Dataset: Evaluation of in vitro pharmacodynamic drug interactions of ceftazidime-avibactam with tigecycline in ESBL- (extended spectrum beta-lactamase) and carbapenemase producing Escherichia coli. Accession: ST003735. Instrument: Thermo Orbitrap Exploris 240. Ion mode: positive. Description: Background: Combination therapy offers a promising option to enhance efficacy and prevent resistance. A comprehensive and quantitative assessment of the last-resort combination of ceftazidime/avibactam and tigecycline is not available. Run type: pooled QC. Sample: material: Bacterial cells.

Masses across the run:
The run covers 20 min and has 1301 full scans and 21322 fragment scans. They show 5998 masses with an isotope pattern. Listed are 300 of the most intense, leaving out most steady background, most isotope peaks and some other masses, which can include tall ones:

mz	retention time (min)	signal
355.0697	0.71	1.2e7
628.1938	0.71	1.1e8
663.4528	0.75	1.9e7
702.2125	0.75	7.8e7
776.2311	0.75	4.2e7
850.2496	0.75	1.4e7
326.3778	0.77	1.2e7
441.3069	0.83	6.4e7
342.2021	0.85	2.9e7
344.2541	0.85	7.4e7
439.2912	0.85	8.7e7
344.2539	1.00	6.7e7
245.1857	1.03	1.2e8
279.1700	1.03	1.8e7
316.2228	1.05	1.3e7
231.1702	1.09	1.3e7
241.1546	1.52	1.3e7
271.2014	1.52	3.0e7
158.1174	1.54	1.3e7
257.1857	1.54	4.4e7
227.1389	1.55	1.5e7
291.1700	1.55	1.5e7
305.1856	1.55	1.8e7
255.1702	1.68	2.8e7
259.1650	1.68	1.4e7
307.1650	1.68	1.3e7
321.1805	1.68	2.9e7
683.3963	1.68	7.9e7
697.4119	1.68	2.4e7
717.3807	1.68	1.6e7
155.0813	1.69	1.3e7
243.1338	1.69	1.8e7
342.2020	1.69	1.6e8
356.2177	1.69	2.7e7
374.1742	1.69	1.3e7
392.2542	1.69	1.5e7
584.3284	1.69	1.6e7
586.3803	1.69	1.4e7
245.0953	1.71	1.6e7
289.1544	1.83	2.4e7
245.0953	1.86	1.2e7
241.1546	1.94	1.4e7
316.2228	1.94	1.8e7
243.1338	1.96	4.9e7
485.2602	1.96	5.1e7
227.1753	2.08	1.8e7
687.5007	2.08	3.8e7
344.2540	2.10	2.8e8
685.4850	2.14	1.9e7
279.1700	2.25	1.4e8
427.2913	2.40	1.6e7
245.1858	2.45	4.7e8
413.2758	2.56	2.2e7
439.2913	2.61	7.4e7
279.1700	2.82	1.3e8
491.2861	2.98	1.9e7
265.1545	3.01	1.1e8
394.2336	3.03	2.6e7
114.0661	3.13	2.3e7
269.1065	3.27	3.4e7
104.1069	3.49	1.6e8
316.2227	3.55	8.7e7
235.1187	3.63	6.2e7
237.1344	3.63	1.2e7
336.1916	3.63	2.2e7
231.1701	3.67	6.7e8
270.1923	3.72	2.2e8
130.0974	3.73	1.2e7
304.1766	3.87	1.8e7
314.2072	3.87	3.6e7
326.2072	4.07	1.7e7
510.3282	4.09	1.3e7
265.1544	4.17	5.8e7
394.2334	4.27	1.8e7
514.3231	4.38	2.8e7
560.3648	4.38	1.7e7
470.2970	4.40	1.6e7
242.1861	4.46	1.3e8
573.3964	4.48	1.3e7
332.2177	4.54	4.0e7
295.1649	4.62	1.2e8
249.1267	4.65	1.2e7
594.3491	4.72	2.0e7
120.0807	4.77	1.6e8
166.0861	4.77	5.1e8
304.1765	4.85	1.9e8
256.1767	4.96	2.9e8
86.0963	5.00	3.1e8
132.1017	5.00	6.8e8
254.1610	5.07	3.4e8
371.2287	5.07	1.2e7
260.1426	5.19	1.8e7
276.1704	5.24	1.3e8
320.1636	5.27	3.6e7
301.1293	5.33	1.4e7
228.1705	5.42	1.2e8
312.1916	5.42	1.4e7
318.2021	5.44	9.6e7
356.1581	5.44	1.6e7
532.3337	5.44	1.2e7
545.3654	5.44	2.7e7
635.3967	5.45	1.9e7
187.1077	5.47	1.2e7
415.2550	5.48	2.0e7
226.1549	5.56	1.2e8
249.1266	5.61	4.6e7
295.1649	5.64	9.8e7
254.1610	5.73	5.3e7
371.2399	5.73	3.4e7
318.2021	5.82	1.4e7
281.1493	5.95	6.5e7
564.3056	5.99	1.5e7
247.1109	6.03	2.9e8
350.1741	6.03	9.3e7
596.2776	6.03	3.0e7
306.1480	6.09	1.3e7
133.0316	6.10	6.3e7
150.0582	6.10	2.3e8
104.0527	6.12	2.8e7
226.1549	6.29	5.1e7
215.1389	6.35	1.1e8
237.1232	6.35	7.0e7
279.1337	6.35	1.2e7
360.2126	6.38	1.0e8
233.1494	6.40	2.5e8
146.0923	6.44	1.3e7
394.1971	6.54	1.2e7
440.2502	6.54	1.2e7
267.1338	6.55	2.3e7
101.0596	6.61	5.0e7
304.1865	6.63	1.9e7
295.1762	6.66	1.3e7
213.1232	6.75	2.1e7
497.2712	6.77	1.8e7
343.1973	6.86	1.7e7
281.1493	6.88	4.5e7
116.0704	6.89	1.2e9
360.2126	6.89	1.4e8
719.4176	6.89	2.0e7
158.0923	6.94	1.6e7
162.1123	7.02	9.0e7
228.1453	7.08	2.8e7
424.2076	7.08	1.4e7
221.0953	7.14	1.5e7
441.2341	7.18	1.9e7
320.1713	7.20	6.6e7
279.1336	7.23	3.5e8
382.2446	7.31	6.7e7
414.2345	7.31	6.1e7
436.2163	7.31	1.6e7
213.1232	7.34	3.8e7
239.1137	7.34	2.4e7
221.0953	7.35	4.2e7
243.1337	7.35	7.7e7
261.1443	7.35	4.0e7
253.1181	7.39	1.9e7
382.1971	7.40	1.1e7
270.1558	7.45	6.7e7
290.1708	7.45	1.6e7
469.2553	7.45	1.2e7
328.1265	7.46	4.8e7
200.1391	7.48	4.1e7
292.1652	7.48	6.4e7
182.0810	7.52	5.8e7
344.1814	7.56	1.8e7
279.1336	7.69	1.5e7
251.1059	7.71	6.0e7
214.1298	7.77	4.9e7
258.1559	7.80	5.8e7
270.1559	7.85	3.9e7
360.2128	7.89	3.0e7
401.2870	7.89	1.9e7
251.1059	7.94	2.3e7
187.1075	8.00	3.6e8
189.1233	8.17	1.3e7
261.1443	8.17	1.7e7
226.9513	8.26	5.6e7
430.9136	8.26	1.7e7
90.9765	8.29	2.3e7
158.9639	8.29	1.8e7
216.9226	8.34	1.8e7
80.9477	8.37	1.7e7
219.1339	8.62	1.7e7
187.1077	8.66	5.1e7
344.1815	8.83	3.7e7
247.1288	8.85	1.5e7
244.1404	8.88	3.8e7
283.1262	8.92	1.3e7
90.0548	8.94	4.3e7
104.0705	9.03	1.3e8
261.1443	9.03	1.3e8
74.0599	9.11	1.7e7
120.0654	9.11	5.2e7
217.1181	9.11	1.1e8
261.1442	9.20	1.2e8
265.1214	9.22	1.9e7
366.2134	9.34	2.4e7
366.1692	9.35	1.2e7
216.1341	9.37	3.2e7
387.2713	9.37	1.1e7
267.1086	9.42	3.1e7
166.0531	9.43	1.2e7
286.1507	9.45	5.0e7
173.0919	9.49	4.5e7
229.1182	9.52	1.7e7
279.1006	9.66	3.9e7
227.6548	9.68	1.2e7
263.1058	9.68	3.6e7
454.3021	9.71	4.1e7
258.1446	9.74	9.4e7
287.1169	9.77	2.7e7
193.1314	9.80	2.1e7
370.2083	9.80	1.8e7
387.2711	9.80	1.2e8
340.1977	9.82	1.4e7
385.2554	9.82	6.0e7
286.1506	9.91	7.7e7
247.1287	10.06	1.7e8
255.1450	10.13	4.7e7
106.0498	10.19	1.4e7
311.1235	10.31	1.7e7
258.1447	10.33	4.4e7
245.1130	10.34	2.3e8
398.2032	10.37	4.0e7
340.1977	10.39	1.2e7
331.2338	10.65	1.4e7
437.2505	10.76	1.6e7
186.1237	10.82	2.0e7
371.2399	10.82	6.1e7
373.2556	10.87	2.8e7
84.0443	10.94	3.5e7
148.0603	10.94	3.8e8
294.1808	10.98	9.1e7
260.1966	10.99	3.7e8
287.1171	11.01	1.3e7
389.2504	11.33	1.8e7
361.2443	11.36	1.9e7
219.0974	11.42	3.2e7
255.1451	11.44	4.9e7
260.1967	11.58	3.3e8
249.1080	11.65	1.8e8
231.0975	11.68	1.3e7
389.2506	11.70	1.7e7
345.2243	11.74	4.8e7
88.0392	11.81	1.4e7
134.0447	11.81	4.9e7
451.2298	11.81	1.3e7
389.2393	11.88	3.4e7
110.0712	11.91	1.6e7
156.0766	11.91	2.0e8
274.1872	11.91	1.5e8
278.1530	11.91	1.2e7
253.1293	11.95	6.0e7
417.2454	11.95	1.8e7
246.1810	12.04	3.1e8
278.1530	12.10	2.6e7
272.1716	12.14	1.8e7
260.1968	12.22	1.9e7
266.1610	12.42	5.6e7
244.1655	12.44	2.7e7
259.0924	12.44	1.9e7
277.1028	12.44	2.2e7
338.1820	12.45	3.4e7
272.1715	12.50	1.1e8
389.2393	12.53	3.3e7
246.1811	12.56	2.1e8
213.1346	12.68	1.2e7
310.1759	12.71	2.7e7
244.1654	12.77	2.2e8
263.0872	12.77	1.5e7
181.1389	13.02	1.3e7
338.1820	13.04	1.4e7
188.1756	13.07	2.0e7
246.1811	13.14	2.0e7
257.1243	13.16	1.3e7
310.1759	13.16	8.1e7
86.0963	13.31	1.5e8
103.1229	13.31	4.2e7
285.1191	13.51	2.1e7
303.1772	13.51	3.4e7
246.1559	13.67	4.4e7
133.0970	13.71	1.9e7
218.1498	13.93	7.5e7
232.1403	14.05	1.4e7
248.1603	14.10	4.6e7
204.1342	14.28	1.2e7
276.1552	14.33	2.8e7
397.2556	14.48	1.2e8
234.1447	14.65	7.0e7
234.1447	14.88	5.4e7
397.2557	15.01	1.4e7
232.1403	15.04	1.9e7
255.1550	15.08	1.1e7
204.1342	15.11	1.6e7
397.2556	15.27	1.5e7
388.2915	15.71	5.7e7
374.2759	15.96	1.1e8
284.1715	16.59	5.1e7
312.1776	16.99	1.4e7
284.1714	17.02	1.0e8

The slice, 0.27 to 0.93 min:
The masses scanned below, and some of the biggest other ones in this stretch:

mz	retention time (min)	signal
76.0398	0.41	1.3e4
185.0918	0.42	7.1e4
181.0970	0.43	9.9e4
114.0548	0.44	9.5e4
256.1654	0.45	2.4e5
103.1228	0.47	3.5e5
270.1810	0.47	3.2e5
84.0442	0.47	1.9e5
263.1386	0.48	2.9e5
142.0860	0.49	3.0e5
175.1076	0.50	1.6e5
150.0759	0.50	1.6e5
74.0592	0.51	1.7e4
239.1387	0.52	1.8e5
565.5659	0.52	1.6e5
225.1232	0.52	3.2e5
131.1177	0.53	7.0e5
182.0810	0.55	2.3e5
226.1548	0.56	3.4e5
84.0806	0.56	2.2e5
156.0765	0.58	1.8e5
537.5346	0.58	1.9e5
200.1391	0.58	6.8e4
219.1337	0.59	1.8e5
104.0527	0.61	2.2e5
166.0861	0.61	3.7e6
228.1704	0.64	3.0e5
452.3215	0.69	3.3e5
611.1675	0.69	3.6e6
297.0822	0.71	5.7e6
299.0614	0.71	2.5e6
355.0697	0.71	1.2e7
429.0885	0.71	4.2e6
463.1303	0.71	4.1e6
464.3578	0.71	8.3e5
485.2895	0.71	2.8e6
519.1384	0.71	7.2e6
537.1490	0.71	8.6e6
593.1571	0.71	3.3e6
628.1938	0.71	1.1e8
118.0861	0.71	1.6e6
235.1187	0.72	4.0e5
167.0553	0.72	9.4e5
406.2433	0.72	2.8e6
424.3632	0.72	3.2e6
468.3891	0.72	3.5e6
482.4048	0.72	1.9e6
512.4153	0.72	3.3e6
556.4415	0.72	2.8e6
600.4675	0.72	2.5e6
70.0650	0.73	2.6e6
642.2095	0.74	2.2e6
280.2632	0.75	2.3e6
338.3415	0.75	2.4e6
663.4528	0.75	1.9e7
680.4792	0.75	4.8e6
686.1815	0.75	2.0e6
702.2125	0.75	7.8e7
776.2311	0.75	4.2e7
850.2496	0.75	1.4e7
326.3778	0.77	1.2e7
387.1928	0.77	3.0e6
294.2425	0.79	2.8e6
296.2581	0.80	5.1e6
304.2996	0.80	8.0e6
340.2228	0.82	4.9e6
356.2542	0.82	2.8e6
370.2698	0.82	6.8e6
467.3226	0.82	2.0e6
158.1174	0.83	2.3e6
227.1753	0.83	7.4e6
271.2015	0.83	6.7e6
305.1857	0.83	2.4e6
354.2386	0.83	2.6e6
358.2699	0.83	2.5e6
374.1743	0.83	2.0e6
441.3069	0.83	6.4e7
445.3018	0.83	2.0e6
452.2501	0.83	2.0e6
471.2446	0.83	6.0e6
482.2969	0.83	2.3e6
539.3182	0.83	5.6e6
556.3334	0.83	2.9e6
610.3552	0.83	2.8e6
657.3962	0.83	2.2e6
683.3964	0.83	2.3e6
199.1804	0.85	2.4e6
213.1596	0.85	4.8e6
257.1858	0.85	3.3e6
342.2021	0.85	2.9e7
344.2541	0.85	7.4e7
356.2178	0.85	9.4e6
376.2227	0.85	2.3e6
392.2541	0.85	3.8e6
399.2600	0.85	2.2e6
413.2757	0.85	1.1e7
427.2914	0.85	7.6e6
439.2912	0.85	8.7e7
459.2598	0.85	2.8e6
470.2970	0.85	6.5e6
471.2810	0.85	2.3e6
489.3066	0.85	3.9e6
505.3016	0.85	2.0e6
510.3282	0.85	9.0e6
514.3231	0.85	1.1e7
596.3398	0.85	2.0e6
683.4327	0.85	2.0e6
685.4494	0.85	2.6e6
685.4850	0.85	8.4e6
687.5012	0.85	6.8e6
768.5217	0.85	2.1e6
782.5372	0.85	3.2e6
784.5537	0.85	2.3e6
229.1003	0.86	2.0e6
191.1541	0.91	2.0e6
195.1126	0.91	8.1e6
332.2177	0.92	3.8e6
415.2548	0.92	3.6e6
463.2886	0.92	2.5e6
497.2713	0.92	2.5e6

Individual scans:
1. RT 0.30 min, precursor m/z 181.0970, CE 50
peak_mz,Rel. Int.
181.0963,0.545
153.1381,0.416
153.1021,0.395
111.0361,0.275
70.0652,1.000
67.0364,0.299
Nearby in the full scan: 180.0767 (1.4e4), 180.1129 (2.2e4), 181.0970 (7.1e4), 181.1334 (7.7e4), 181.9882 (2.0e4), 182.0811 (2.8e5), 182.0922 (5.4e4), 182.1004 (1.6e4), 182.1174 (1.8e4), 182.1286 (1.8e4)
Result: The ion is C9H13N2O2+. Estimated probability 0.97.
Annotated peaks: 70.0652 = C4H8N+ | 153.1021 = C8H13N2O+ | 181.0963 = C9H13N2O2+ precursor

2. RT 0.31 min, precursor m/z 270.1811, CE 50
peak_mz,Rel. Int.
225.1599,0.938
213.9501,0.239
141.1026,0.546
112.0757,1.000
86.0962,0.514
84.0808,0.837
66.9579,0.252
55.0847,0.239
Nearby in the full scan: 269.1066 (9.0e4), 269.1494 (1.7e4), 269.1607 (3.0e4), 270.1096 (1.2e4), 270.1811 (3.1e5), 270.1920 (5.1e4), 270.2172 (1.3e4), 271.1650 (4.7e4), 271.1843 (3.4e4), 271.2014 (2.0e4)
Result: The ion is C13H24N3O3+. Estimated probability 0.94. Class: Carboxylic acids and derivatives.
Annotated peaks: 84.0808 = C5H10N+ | 86.0962 = C5H12N+ | 112.0757 = C6H10NO+ | 141.1026 = C7H13N2O+ | 225.1599 = C12H21N2O2+

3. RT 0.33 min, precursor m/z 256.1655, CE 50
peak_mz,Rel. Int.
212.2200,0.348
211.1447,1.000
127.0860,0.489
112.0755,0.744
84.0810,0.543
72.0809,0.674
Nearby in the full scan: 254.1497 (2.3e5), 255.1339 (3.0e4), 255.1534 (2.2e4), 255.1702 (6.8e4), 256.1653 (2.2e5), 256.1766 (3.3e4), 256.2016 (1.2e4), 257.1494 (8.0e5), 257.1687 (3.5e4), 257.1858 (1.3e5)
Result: The ion is C12H22N3O3+. Estimated probability 0.99.
Annotated peaks: 72.0809 = C4H10N+ | 84.0810 = C5H10N+ | 112.0755 = C6H10NO+ | 127.0860 = C6H11N2O+ | 211.1447 = C11H19N2O2+

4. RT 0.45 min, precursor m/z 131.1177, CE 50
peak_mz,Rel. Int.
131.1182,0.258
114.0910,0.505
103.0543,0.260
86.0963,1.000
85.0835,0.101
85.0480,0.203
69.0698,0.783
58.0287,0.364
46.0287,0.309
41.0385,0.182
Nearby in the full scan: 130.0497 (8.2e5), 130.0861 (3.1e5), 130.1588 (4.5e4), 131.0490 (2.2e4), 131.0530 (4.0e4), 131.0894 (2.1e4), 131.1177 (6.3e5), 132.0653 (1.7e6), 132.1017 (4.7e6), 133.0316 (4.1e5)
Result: Ion C6H15N2O+, likely [M+H]+ of C6H14N2O; structure open. Estimated probability 0.97.
Structure candidates for C6H14N2O [M+H]+, most likely first: N-(5-aminopentyl)formamide, NCCCCCNC=O: 45% | something else: 55%
Annotated peaks: 41.0385 = C3H5+ | 46.0287 = CH4NO+ | 58.0287 = C2H4NO+ | 69.0698 = C5H9+ | 86.0963 = C5H12N+ | 114.0910 = C6H12NO+ | 131.1182 = C6H15N2O+ precursor

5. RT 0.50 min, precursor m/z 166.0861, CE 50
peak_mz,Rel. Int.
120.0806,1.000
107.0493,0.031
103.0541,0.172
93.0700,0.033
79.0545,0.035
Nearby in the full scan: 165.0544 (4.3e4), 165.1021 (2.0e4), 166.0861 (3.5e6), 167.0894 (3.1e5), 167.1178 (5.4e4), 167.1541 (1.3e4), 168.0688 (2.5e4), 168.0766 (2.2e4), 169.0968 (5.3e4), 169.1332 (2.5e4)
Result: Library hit: Phenylalanine; C9H11NO2; [M+H]+; NC(Cc1ccccc1)C(=O)O. Isomers are not excluded.
Annotated peaks: 79.0545 = C6H7+ | 93.0700 = C7H9+ | 103.0541 = C8H7+ | 107.0493 = C7H7O+ | 120.0806 = C8H10N+

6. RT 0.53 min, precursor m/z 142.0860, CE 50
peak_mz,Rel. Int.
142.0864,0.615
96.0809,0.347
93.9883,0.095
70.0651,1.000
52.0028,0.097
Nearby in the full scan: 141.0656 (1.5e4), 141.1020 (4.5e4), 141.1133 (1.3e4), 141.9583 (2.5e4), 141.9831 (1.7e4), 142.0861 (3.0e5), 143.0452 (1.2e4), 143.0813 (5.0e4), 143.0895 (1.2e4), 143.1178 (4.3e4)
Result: The ion is C7H12NO2+. Estimated probability 0.99.
Annotated peaks: 70.0651 = C4H8N+ | 96.0809 = C6H10N+ | 142.0864 = C7H12NO2+ precursor

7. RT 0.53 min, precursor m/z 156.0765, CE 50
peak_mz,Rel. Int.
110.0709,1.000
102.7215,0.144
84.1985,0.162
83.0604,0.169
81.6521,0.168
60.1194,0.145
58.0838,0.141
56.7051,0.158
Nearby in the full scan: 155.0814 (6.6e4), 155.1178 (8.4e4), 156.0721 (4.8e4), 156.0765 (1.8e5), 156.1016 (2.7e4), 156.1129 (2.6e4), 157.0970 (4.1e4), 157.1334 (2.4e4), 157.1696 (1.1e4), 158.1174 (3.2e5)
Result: Ion C6H10N3O2+, likely [M+H]+ of C6H9N3O2; structure open. Estimated probability 0.85.
Structure candidates for C6H9N3O2 [M+H]+, most likely first: histidine, NC(Cc1c[nH]cn1)C(=O)O: 37% | something else: 63%
Annotated peaks: 83.0604 = C4H7N2+ | 110.0709 = C5H8N3+

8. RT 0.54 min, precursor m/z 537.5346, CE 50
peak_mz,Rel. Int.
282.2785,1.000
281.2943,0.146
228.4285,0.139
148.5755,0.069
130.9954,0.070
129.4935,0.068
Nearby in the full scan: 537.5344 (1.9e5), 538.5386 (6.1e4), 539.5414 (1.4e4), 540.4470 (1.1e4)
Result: [M+H]+ of C34H68N2O2; a weak lead is N-[2-(hexadecanoylamino)ethyl]hexadecanamide, CCCCCCCCCCCCCCCC(=O)NCCNC(=O)CCCCCCCCCCCCCCC or something close to it. Estimated probability 0.51.
Annotated peaks: 281.2943 = C18H37N2+ | 282.2785 = C18H36NO+

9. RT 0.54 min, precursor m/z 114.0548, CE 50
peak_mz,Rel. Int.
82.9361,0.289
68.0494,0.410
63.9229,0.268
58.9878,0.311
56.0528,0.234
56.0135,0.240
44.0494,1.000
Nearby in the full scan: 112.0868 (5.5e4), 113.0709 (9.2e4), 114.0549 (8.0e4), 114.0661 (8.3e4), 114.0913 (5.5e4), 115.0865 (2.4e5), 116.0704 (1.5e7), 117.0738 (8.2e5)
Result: The ion is C5H8NO2+. Estimated probability 0.98.
Annotated peaks: 44.0494 = C2H6N+ | 56.0135 = C2H2NO+ | 68.0494 = C4H6N+

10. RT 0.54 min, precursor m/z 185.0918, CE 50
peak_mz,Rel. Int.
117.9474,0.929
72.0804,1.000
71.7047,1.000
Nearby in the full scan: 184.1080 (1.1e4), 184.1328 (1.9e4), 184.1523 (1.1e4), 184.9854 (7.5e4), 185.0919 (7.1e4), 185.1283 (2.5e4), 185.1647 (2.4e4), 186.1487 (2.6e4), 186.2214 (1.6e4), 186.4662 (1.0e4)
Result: The ion is C8H13N2O3+. A better scan would help confirm this. Much of the strong signal is not assigned to this ion. The spectrum may be mixed.

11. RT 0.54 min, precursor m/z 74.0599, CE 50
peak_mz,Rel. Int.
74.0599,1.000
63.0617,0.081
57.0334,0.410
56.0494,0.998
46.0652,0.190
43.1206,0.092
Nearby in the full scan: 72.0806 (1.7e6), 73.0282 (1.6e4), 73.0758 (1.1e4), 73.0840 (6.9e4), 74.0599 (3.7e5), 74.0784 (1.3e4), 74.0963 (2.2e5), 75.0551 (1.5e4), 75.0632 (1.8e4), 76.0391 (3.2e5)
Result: Ion C3H8NO+, likely [M+H]+ of C3H7NO; structure open. Estimated probability 0.89.
Structure candidates for C3H7NO [M+H]+, most likely first: Aminoacetone, CC(=O)CN: 39% | Propanamide, CCC(N)=O: 9% | 2-aminoprop-2-en-1-ol, C=C(N)CO: 3% | something else: 49%
Annotated peaks: 46.0652 = C2H8N+ | 56.0494 = C3H6N+ | 57.0334 = C3H5O+ | 74.0599 = C3H8NO+ precursor

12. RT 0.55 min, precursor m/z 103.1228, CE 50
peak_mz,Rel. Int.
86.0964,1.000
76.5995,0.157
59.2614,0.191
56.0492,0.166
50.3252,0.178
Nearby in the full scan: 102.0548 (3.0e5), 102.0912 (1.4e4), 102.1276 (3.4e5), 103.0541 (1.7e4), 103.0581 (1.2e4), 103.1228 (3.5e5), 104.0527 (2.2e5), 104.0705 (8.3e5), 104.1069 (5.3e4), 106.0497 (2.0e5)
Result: Ion C5H15N2+, likely [M+H]+ of C5H14N2; structure open. Estimated probability 0.85.
Structure candidates for C5H14N2 [M+H]+, most likely first: Dimethylaminopropylamine, CN(C)CCCN: 23% | Cadaverine, NCCCCCN: 10% | something else: 67%
Annotated peaks: 56.0492 = C3H6N+ | 86.0964 = C5H12N+

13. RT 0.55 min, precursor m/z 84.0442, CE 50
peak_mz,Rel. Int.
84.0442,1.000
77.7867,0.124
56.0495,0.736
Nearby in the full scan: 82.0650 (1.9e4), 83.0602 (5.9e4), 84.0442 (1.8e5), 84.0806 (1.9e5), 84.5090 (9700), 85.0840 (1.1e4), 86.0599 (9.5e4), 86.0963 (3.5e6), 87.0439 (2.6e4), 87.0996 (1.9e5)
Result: The ion is C4H6NO+. A better scan would help confirm this. Estimated probability 0.98. The spectrum may be mixed.
Annotated peaks: 56.0495 = C3H6N+ | 84.0442 = C4H6NO+ precursor

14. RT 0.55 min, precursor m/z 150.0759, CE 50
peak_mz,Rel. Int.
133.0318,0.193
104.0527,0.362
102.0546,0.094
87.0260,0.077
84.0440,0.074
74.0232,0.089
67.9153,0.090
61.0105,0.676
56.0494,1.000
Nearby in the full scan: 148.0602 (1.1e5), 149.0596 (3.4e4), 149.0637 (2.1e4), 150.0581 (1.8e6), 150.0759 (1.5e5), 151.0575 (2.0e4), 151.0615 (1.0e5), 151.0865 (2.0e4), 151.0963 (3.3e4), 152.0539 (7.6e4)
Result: Ion C5H12NO4+, likely [M+H]+ of C5H11NO4; structure open. Much of the strong signal is not assigned to this ion. The spectrum may be mixed.

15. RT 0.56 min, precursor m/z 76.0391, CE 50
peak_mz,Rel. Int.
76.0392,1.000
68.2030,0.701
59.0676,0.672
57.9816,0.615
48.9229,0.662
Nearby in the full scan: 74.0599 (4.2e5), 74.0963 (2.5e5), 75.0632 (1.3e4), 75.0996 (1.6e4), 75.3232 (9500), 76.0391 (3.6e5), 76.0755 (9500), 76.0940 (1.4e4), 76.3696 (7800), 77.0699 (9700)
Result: Tentative composition C2H6NO2+. A better scan would help confirm this. Much of the strong signal is not assigned to this ion.

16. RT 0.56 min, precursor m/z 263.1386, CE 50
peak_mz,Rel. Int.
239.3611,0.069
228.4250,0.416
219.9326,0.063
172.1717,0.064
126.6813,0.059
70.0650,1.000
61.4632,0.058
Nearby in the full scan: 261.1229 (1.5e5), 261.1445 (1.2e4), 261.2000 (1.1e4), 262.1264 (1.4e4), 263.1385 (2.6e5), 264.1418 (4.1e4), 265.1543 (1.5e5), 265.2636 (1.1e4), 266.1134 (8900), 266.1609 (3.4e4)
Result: Tentative composition C14H19N2O3+. Estimated probability 0.57.
Structure candidates for C14H18N2O3 [M+H]+, most likely first: Prolylyphenylalanine, O=C(O)C(Cc1ccccc1)NC(=O)C1CCCN1: 18% | something else: 82%
Annotated peaks: 70.0650 = C4H8N+

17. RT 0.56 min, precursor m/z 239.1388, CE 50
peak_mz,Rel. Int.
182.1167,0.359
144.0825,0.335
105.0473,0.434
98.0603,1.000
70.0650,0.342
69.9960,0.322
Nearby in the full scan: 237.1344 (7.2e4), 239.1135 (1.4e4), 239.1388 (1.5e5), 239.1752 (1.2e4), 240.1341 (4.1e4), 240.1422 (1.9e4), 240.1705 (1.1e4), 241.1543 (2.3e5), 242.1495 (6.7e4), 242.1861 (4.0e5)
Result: Tentative composition C12H19N2O3+. Estimated probability 0.73.
Structure candidates, most likely first: 5-pentyl-5-prop-1-en-2-yl-1,3-diazinane-2,4,6-trione, C=C(C)C1(CCCCC)C(=O)NC(=O)NC1=O as [M+H]+: 5% | C=C(C)C1(CCC(C)C)C(=O)NC(=O)NC1=O as [M+H]+: 4% | CC(C)CC1NC(=O)C(C)(C)NC(=O)COC1=O as [M+H-H2O]+ (in silico): 3% | something else: 88%
Annotated peaks: 70.0650 = C4H8N+ | 98.0603 = C5H8NO+ | 182.1167 = C10H16NO2+

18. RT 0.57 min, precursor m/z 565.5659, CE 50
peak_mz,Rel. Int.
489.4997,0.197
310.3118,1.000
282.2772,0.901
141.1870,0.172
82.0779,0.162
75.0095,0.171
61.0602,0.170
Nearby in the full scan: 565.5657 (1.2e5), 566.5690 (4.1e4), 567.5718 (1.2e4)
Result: The ion is C36H73N2O2+. A better scan would help confirm this.

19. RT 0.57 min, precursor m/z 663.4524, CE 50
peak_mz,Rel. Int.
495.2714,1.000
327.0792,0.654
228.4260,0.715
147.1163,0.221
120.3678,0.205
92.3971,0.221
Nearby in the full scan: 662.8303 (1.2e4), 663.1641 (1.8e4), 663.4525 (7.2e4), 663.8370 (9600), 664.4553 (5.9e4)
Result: The ion is C42H64O4P+. A better scan would help confirm this. Much of the strong signal is not assigned to this ion.

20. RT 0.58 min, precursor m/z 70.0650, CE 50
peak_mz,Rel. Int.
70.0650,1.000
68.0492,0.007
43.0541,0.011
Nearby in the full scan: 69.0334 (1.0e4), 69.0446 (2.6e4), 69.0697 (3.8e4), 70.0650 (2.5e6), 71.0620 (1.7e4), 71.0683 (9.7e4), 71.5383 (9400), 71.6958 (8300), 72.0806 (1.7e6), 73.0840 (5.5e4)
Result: The ion is C4H8N+. May be an in-source fragment. Estimated probability 0.99.
Annotated peaks: 43.0541 = C3H7+ | 70.0650 = C4H8N+ precursor

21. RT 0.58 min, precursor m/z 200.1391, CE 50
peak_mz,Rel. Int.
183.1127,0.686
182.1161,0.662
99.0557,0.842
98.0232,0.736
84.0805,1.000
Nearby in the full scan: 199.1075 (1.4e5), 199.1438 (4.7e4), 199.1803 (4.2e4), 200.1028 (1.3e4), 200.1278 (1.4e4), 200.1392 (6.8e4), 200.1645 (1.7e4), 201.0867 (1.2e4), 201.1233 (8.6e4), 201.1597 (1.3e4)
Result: Ion C9H18N3O2+, likely [M+H]+ of C9H17N3O2; structure open. Estimated probability 0.77.
Annotated peaks: 84.0805 = C5H10N+ | 98.0232 = C4H4NO2+ | 99.0557 = C4H7N2O+ | 183.1127 = C9H15N2O2+

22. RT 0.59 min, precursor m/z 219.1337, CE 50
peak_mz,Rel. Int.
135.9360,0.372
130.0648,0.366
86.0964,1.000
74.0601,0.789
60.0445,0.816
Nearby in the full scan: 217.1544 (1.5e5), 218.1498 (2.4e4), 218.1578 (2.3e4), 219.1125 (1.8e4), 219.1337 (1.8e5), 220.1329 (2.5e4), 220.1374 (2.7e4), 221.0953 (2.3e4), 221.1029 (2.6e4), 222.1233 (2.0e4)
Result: Ion C9H19N2O4+, likely [M+H]+ of C9H18N2O4; structure open. Estimated probability 0.91. Class: Carboxylic acids and derivatives.
Annotated peaks: 60.0445 = C2H6NO+ | 74.0601 = C3H8NO+ | 86.0964 = C5H12N+ | 130.0648 = C9H8N+

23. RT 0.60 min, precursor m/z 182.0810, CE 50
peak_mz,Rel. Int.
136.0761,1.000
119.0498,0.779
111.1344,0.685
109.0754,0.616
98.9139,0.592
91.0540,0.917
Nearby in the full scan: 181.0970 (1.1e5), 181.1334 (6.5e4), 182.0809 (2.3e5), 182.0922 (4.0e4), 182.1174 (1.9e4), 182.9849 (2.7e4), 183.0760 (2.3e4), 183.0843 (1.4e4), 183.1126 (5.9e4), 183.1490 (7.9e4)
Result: Ion C9H12NO3+, likely [M+H]+ of C9H11NO3; structure open. Estimated probability 0.95.
Structure candidates for C9H11NO3 [M+H]+, most likely first: 3-Hydroxyphenylalanine, NC(Cc1cccc(O)c1)C(=O)O: 37% | something else: 63%
Annotated peaks: 91.0540 = C7H7+ | 119.0498 = C8H7O+ | 136.0761 = C8H10NO+

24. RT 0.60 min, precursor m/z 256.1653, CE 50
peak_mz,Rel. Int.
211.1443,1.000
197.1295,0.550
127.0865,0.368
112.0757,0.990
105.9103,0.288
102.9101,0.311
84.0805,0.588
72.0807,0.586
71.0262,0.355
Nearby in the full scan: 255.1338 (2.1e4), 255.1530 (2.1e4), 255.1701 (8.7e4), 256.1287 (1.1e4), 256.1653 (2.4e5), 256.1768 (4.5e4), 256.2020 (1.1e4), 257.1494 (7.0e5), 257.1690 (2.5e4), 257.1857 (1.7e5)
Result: The ion is C12H22N3O3+. Estimated probability 0.99.
Annotated peaks: 72.0807 = C4H10N+ | 84.0805 = C5H10N+ | 112.0757 = C6H10NO+ | 127.0865 = C6H11N2O+ | 211.1443 = C11H19N2O2+

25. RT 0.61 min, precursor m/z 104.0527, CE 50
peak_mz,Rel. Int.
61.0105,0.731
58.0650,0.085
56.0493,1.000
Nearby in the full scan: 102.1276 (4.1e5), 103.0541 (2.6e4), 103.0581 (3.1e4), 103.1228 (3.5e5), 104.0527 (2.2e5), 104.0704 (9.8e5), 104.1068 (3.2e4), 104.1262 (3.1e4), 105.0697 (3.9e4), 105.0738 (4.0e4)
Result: Ion C4H10NS+, likely [M+H]+ of C4H9NS; structure open. Estimated probability 0.94.
Structure candidates for C4H9NS [M+H]+, most likely first: CSCCC=N (in silico): 17% | 1-(methylsulfanylmethyl)aziridine, CSCN1CC1: 10% | N-(methylsulfanylmethyl)ethenamine, C=CNCSC: 5% | something else: 68%
Annotated peaks: 56.0493 = C3H6N+ | 58.0650 = C3H8N+ | 61.0105 = C2H5S+

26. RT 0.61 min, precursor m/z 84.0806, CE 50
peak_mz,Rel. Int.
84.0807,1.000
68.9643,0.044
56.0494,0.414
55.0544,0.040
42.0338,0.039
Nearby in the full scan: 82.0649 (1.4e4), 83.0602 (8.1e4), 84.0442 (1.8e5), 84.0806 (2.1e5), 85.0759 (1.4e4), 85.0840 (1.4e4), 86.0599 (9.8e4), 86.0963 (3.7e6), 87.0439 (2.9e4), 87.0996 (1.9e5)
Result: The ion is C5H10N+. Estimated probability 1.00.
Annotated peaks: 42.0338 = C2H4N+ | 55.0544 = C4H7+ | 56.0494 = C3H6N+ | 84.0807 = C5H10N+ precursor

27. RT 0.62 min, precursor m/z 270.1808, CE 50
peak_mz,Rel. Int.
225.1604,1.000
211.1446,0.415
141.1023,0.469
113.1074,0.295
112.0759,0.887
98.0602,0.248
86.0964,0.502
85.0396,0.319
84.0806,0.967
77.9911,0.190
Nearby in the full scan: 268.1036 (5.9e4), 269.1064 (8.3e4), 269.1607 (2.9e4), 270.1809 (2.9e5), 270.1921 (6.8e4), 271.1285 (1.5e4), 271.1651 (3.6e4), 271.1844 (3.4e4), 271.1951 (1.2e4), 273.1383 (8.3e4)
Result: The ion is C13H24N3O3+. Estimated probability 0.94.
Annotated peaks: 84.0806 = C5H10N+ | 85.0396 = C3H5N2O+ | 86.0964 = C5H12N+ | 98.0602 = C5H8NO+ | 112.0759 = C6H10NO+ | 113.1074 = C6H13N2+ | 141.1023 = C7H13N2O+ | 211.1446 = C11H19N2O2+ | 225.1604 = C12H21N2O2+

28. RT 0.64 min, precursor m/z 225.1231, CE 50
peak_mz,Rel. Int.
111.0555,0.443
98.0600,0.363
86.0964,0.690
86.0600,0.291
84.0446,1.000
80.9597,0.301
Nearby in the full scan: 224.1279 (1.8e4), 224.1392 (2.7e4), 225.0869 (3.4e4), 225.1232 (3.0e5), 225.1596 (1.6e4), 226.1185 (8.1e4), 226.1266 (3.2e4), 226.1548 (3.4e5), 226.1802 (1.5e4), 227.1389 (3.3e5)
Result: The ion is C11H17N2O3+. Estimated probability 0.99.
Annotated peaks: 84.0446 = C4H6NO+ | 86.0600 = C4H8NO+ | 86.0964 = C5H12N+ | 98.0600 = C5H8NO+ | 111.0555 = C5H7N2O+

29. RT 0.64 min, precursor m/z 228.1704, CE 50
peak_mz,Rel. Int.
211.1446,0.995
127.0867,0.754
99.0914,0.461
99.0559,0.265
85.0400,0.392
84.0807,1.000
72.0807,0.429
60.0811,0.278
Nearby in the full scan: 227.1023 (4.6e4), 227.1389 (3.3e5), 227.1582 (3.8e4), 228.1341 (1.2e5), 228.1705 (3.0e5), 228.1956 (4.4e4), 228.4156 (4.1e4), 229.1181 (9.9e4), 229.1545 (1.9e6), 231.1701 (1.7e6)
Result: The ion is C11H22N3O2+. Estimated probability 0.97.
Structure candidates for C11H21N3O2 [M+H]+, most likely first: 3-(4-aminobutyl)-6-propan-2-ylpiperazine-2,5-dione, CC(C)C1NC(=O)C(CCCCN)NC1=O (in silico): 10% | something else: 90%
Annotated peaks: 60.0811 = C3H10N+ | 72.0807 = C4H10N+ | 84.0807 = C5H10N+ | 85.0400 = C3H5N2O+ | 99.0559 = C4H7N2O+ | 99.0914 = C5H11N2+ | 127.0867 = C6H11N2O+ | 211.1446 = C11H19N2O2+

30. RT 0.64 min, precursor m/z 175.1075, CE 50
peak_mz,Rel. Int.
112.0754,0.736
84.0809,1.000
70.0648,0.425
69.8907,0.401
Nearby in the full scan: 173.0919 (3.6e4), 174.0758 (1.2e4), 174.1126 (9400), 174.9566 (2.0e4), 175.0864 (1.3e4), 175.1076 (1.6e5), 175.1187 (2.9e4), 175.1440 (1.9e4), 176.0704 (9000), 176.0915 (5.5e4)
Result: Ion C7H15N2O3+, likely [M+H]+ of C7H14N2O3; structure open. Estimated probability 0.91.
Structure candidates for C7H14N2O3 [M+H]+, most likely first: N-epsilon-Formyl-L-lysine, NC(CCCCNC=O)C(=O)O: 42% | something else: 58%
Annotated peaks: 70.0648 = C4H8N+ | 84.0809 = C5H10N+ | 112.0754 = C6H10NO+

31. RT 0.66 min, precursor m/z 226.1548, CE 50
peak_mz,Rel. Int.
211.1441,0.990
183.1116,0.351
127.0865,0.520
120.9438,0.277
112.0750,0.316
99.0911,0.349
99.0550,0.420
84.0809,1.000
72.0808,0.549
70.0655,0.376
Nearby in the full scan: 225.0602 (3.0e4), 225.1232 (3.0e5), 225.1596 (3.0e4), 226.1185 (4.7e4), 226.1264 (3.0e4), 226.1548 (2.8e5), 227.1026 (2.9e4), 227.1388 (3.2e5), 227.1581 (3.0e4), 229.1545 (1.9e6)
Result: The ion is C11H20N3O2+. Estimated probability 0.94.
Annotated peaks: 70.0655 = C4H8N+ | 72.0808 = C4H10N+ | 84.0809 = C5H10N+ | 99.0550 = C4H7N2O+ | 99.0911 = C5H11N2+ | 112.0750 = C6H10NO+ | 127.0865 = C6H11N2O+

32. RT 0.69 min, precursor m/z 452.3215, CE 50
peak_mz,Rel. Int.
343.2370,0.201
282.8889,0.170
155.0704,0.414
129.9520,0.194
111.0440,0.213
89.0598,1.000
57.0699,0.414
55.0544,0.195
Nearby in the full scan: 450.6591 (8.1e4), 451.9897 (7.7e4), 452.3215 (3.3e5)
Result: Bis[2-(2-butoxyethoxy)ethyl] hexandioate, CCCCOCCOCCOC(=O)CCCCC(=O)OCCOCCOCCCC or a close isomer (C22H42O8, [M+NH4]+). Estimated probability 0.90.
Structure candidates for C22H42O8 [M+NH4]+, most likely first: Bis[2-(2-butoxyethoxy)ethyl] hexandioate, CCCCOCCOCCOC(=O)CCCCC(=O)OCCOCCOCCCC: 39% | something else: 61%
Annotated peaks: 55.0544 = C4H7+ | 57.0699 = C4H9+ | 89.0598 = C4H9O2+ | 111.0440 = C6H7O2+ | 155.0704 = C8H11O3+

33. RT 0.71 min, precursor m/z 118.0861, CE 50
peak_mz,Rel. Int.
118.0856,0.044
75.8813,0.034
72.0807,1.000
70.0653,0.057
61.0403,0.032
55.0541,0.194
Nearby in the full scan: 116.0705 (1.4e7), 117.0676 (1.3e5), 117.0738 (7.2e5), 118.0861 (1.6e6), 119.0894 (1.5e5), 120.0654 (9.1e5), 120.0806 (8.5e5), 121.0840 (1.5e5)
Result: The ion is C5H12NO2+. Estimated probability 1.00. Class: Carboxylic acids and derivatives.
Annotated peaks: 55.0541 = C4H7+ | 70.0653 = C4H8N+ | 72.0807 = C4H10N+ | 118.0856 = C5H12NO2+ precursor

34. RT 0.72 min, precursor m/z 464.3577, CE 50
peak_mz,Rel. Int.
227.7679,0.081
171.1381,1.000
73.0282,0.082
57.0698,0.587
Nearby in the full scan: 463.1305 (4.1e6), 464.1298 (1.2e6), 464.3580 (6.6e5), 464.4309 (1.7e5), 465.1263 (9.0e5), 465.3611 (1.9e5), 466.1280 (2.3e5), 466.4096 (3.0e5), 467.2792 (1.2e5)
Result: Tetraethylene glycol di(2-ethylhexanoate), CCCCC(CC)C(=O)OCCOCCOCCOCCOC(=O)C(CC)CCCC; C24H46O7, [M+NH4]+. No standard was run. Estimated probability 0.91. Class: Fatty Acyls.
Structure candidates for C24H46O7 [M+NH4]+, most likely first: Tetraethylene glycol di(2-ethylhexanoate), CCCCC(CC)C(=O)OCCOCCOCCOCCOC(=O)C(CC)CCCC: 91% | something else: 9%
Annotated peaks: 57.0698 = C4H9+ from *CCCC | 73.0282 = C3H5O2+ | 171.1381 = C10H19O2+ from *CCOC(=O)C(CC)CCCC

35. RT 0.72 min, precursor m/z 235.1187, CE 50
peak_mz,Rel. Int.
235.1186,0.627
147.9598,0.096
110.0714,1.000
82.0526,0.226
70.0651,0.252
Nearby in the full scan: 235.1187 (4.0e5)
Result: Cyclo(his-pro), O=C1C(Cc2cnc[nH]2)N=C(O)C2CCCN12 or a close isomer (C11H14N4O2, [M+H]+). Estimated probability 0.93. Class: Carboxylic acids and derivatives.
Structure candidates for C11H14N4O2 [M+H]+, most likely first: Cyclo(his-pro), O=C1C(Cc2cnc[nH]2)N=C(O)C2CCCN12: 47% | something else: 53%
Annotated peaks: 70.0651 = C4H8N+ | 110.0714 = C5H8N3+ | 235.1186 = C11H15N4O2+ precursor

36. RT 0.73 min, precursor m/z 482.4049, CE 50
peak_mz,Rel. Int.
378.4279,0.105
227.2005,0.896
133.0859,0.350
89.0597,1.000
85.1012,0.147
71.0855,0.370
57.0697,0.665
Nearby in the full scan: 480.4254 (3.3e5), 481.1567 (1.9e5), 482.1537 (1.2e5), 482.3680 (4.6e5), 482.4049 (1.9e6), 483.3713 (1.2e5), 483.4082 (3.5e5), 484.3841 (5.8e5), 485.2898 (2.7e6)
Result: Ion C25H56NO7+, likely [M+NH4]+ of C25H52O7; structure open. Estimated probability 0.91.
Structure candidates for C25H52O7 [M+NH4]+, most likely first: CCCCCCCCCCCCCOCCOCCOCCOCCOCCOCCO: 48% | CC(C)CCCCCCCCCCOCCOCCOCCOCCOCCOCCO: 7% | something else: 45%
Annotated peaks: 57.0697 = C4H9+ | 71.0855 = C5H11+ | 85.1012 = C6H13+ | 227.2005 = C14H27O2+

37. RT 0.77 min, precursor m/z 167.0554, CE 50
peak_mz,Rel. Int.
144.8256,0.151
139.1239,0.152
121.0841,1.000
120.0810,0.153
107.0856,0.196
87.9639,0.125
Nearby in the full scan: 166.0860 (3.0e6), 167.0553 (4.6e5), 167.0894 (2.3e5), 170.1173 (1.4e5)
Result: Formula: undetermined. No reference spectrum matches.

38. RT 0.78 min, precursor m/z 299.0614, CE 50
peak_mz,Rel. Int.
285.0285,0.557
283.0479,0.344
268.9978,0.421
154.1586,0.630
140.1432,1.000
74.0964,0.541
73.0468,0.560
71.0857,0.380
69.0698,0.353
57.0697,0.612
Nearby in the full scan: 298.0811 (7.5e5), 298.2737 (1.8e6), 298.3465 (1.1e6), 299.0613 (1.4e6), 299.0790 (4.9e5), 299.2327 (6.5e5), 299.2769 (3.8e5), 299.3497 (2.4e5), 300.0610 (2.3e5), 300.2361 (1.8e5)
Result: By mass alone: 74.0964 C4H12N+, 71.0857 C5H11+, 69.0698 C5H9+, 57.0697 C4H9+. Formula: undetermined. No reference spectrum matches. The spectrum may be mixed.

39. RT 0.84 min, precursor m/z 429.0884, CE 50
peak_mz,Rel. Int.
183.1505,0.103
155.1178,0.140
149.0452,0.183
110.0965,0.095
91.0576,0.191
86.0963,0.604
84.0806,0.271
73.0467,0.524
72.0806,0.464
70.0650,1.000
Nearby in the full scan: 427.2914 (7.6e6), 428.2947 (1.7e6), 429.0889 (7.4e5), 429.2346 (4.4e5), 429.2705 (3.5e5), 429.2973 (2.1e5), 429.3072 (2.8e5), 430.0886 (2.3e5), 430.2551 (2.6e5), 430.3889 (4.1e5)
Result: Reads as siloxane background ion. A better scan would help confirm this. Estimated probability 0.93. The spectrum may be mixed.

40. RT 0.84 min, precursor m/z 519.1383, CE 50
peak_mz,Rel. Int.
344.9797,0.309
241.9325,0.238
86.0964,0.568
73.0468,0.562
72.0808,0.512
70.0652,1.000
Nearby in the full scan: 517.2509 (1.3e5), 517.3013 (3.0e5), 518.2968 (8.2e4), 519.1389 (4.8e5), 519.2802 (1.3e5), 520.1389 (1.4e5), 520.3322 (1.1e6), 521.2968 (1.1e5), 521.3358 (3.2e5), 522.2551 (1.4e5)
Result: Reads as siloxane background ion. A better scan would help confirm this. Estimated probability 0.93.

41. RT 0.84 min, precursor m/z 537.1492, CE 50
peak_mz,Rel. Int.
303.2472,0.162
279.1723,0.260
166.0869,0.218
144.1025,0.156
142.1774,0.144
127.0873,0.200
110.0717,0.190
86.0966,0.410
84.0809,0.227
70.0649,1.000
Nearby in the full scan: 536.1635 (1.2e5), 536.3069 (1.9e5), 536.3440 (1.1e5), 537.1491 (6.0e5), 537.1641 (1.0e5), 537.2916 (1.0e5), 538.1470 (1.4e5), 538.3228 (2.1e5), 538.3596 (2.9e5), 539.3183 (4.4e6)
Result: Reads as siloxane background ion. A better scan would help confirm this. Estimated probability 0.93.

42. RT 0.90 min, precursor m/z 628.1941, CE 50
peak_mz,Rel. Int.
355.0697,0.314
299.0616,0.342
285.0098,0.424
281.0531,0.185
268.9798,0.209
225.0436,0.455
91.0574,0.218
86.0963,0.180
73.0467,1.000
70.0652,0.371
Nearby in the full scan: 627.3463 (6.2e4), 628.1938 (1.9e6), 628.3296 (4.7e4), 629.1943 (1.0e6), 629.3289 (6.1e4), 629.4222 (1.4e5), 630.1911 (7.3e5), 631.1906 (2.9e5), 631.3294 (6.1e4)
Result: By mass alone: 86.0963 C5H12N+, 70.0652 C4H8N+. Formula: undetermined. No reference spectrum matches.

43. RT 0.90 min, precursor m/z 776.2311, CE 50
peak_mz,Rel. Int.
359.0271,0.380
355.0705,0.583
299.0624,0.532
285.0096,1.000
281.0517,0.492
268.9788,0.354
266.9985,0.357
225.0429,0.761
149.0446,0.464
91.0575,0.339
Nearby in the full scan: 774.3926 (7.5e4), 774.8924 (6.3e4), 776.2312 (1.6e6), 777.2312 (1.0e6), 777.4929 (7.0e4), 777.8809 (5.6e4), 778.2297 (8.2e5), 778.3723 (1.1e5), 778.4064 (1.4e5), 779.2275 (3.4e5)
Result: By mass alone: 149.0446 C5H9O5+. Formula: undetermined. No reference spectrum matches.

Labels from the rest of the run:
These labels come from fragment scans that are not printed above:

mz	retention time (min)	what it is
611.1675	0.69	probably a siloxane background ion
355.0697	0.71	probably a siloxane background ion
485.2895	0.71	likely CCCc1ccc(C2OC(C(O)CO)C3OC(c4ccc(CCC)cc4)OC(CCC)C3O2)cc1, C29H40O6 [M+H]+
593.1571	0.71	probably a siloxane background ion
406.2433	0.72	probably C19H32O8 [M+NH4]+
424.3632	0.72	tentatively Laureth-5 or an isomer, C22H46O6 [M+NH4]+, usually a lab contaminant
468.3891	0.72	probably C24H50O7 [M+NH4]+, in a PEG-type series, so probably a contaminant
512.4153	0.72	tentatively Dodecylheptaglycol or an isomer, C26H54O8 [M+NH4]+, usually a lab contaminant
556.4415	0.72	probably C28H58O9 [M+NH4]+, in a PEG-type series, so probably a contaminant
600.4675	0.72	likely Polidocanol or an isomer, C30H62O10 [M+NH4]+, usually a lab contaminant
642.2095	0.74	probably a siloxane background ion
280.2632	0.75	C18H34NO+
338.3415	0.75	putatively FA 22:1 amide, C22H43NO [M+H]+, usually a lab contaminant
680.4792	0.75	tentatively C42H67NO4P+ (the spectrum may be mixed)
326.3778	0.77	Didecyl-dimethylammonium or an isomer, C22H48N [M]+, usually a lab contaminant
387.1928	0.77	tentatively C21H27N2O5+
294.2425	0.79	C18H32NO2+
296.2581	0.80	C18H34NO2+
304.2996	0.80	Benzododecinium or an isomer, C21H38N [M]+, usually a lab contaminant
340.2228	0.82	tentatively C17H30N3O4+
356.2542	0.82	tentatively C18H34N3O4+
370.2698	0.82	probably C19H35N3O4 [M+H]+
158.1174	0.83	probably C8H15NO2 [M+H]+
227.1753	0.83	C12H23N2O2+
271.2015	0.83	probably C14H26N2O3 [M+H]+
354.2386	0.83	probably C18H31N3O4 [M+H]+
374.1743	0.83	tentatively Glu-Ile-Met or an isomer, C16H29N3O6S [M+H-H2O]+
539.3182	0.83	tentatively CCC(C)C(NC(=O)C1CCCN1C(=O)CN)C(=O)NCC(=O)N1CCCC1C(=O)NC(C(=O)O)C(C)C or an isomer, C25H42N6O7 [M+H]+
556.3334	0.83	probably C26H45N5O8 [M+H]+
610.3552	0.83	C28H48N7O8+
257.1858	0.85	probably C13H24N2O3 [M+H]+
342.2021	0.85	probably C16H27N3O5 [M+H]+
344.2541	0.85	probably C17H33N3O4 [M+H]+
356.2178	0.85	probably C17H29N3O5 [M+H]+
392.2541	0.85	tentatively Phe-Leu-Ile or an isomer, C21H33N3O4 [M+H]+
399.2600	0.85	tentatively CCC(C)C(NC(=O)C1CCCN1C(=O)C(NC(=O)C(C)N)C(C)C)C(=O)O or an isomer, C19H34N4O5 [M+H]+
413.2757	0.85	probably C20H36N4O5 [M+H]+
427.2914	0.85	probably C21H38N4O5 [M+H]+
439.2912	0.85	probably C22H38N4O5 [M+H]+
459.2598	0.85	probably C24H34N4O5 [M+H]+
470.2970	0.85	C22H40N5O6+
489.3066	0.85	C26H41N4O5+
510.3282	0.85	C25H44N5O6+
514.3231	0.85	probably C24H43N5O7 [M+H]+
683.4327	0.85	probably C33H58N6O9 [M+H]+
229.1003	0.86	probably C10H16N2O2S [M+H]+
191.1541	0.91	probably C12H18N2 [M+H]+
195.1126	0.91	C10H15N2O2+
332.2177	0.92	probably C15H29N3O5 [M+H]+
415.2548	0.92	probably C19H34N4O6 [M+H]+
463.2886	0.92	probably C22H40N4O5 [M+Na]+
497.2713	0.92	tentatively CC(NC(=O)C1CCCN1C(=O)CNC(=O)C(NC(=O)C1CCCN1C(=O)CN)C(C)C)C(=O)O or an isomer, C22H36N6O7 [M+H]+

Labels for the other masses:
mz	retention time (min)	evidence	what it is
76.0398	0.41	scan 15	tentatively C2H6NO2+ (the spectrum may be mixed)
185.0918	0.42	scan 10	probably C8H13N2O3+ (the spectrum may be mixed)
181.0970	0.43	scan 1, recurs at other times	C9H13N2O2+ (perhaps background, or a peak's tail)
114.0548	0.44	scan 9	C5H8NO2+
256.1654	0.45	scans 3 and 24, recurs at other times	C12H22N3O3+ (perhaps background, or a peak's tail)
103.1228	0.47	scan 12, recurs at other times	probably C5H14N2 [M+H]+ (perhaps background, or a peak's tail)
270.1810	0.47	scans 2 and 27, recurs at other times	C13H24N3O3+ (perhaps background, or a peak's tail)
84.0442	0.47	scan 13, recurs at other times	probably C4H6NO+ (the spectrum may be mixed) (perhaps background, or a peak's tail)
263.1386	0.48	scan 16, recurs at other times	tentatively C14H19N2O3+ (perhaps background, or a peak's tail)
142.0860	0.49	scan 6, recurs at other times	C7H12NO2+ (perhaps background, or a peak's tail)
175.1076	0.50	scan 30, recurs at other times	probably C7H14N2O3 [M+H]+ (perhaps background, or a peak's tail)
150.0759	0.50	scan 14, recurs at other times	probably C5H11NO4 [M+H]+ (the spectrum may be mixed) (perhaps background, or a peak's tail)
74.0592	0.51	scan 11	probably C3H7NO [M+H]+
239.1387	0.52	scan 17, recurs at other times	tentatively C12H19N2O3+ (perhaps background, or a peak's tail)
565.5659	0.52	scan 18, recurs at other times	probably C36H73N2O2+ (perhaps background, or a peak's tail)
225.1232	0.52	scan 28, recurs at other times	C11H17N2O3+ (perhaps background, or a peak's tail)
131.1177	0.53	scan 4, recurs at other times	probably C6H14N2O [M+H]+ (perhaps background, or a peak's tail)
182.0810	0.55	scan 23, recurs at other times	probably C9H11NO3 [M+H]+ (perhaps background, or a peak's tail)
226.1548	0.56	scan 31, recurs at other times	C11H20N3O2+ (perhaps background, or a peak's tail)
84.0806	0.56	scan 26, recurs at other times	C5H10N+ (perhaps background, or a peak's tail)
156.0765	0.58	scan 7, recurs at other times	probably C6H9N3O2 [M+H]+ (perhaps background, or a peak's tail)
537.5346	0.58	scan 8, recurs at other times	tentatively N-[2-(hexadecanoylamino)ethyl]hexadecanamide or an isomer, C34H68N2O2 [M+H]+, usually a lab contaminant (perhaps background, or a peak's tail)
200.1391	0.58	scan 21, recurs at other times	probably C9H17N3O2 [M+H]+ (perhaps background, or a peak's tail)
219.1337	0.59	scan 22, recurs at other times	probably C9H18N2O4 [M+H]+ (perhaps background, or a peak's tail)
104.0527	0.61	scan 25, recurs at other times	probably C4H9NS [M+H]+ (perhaps background, or a peak's tail)
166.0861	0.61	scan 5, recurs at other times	putatively Phenylalanine, C9H11NO2 [M+H]+ (perhaps background, or a peak's tail)
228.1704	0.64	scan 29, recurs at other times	C11H22N3O2+ (perhaps background, or a peak's tail)
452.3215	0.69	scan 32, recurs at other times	Bis[2-(2-butoxyethoxy)ethyl] hexandioate or an isomer, C22H42O8 [M+NH4]+, usually a lab contaminant (perhaps background, or a peak's tail)
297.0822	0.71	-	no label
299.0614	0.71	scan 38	no label
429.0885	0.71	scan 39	probably a siloxane background ion
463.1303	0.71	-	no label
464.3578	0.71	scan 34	Tetraethylene glycol di(2-ethylhexanoate), C24H46O7 [M+NH4]+, usually a lab contaminant
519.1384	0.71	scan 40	probably a siloxane background ion
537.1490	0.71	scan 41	probably a siloxane background ion
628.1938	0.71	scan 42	no label
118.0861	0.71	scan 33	C5H12NO2+
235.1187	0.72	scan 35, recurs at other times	Cyclo(his-pro) or an isomer, C11H14N4O2 [M+H]+ (perhaps background, or a peak's tail)
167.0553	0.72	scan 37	no label
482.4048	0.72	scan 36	probably C25H52O7 [M+NH4]+
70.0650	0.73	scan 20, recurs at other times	C4H8N+ (perhaps background, or a peak's tail)
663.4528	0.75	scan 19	probably C42H64O4P+ (the spectrum may be mixed)
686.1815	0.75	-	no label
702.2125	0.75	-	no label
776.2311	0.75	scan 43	no label
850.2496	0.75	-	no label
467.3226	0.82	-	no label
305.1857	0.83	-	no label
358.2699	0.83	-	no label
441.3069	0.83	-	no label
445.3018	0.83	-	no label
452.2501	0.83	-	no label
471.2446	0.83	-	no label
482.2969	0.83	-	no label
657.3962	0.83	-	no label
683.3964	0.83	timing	probably [2M+H]+ of the molecule that gives 342.2021 (C16H27N3O5)
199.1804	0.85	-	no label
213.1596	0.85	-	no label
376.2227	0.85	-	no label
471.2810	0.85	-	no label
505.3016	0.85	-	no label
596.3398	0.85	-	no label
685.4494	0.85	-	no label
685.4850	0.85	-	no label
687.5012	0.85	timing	probably [2M+H]+ of the molecule that gives 344.2541 (C17H33N3O4)
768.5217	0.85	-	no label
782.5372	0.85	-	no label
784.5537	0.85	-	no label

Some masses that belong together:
- At 0.85 min, 2 masses probably come from one molecule, C17H33N3O4: 344.2541 [M+H]+ and 687.5012 [2M+H]+.
- At 0.85 min, 2 masses probably come from one molecule, C16H27N3O5: 342.2021 [M+H]+ and 683.3964 [2M+H]+.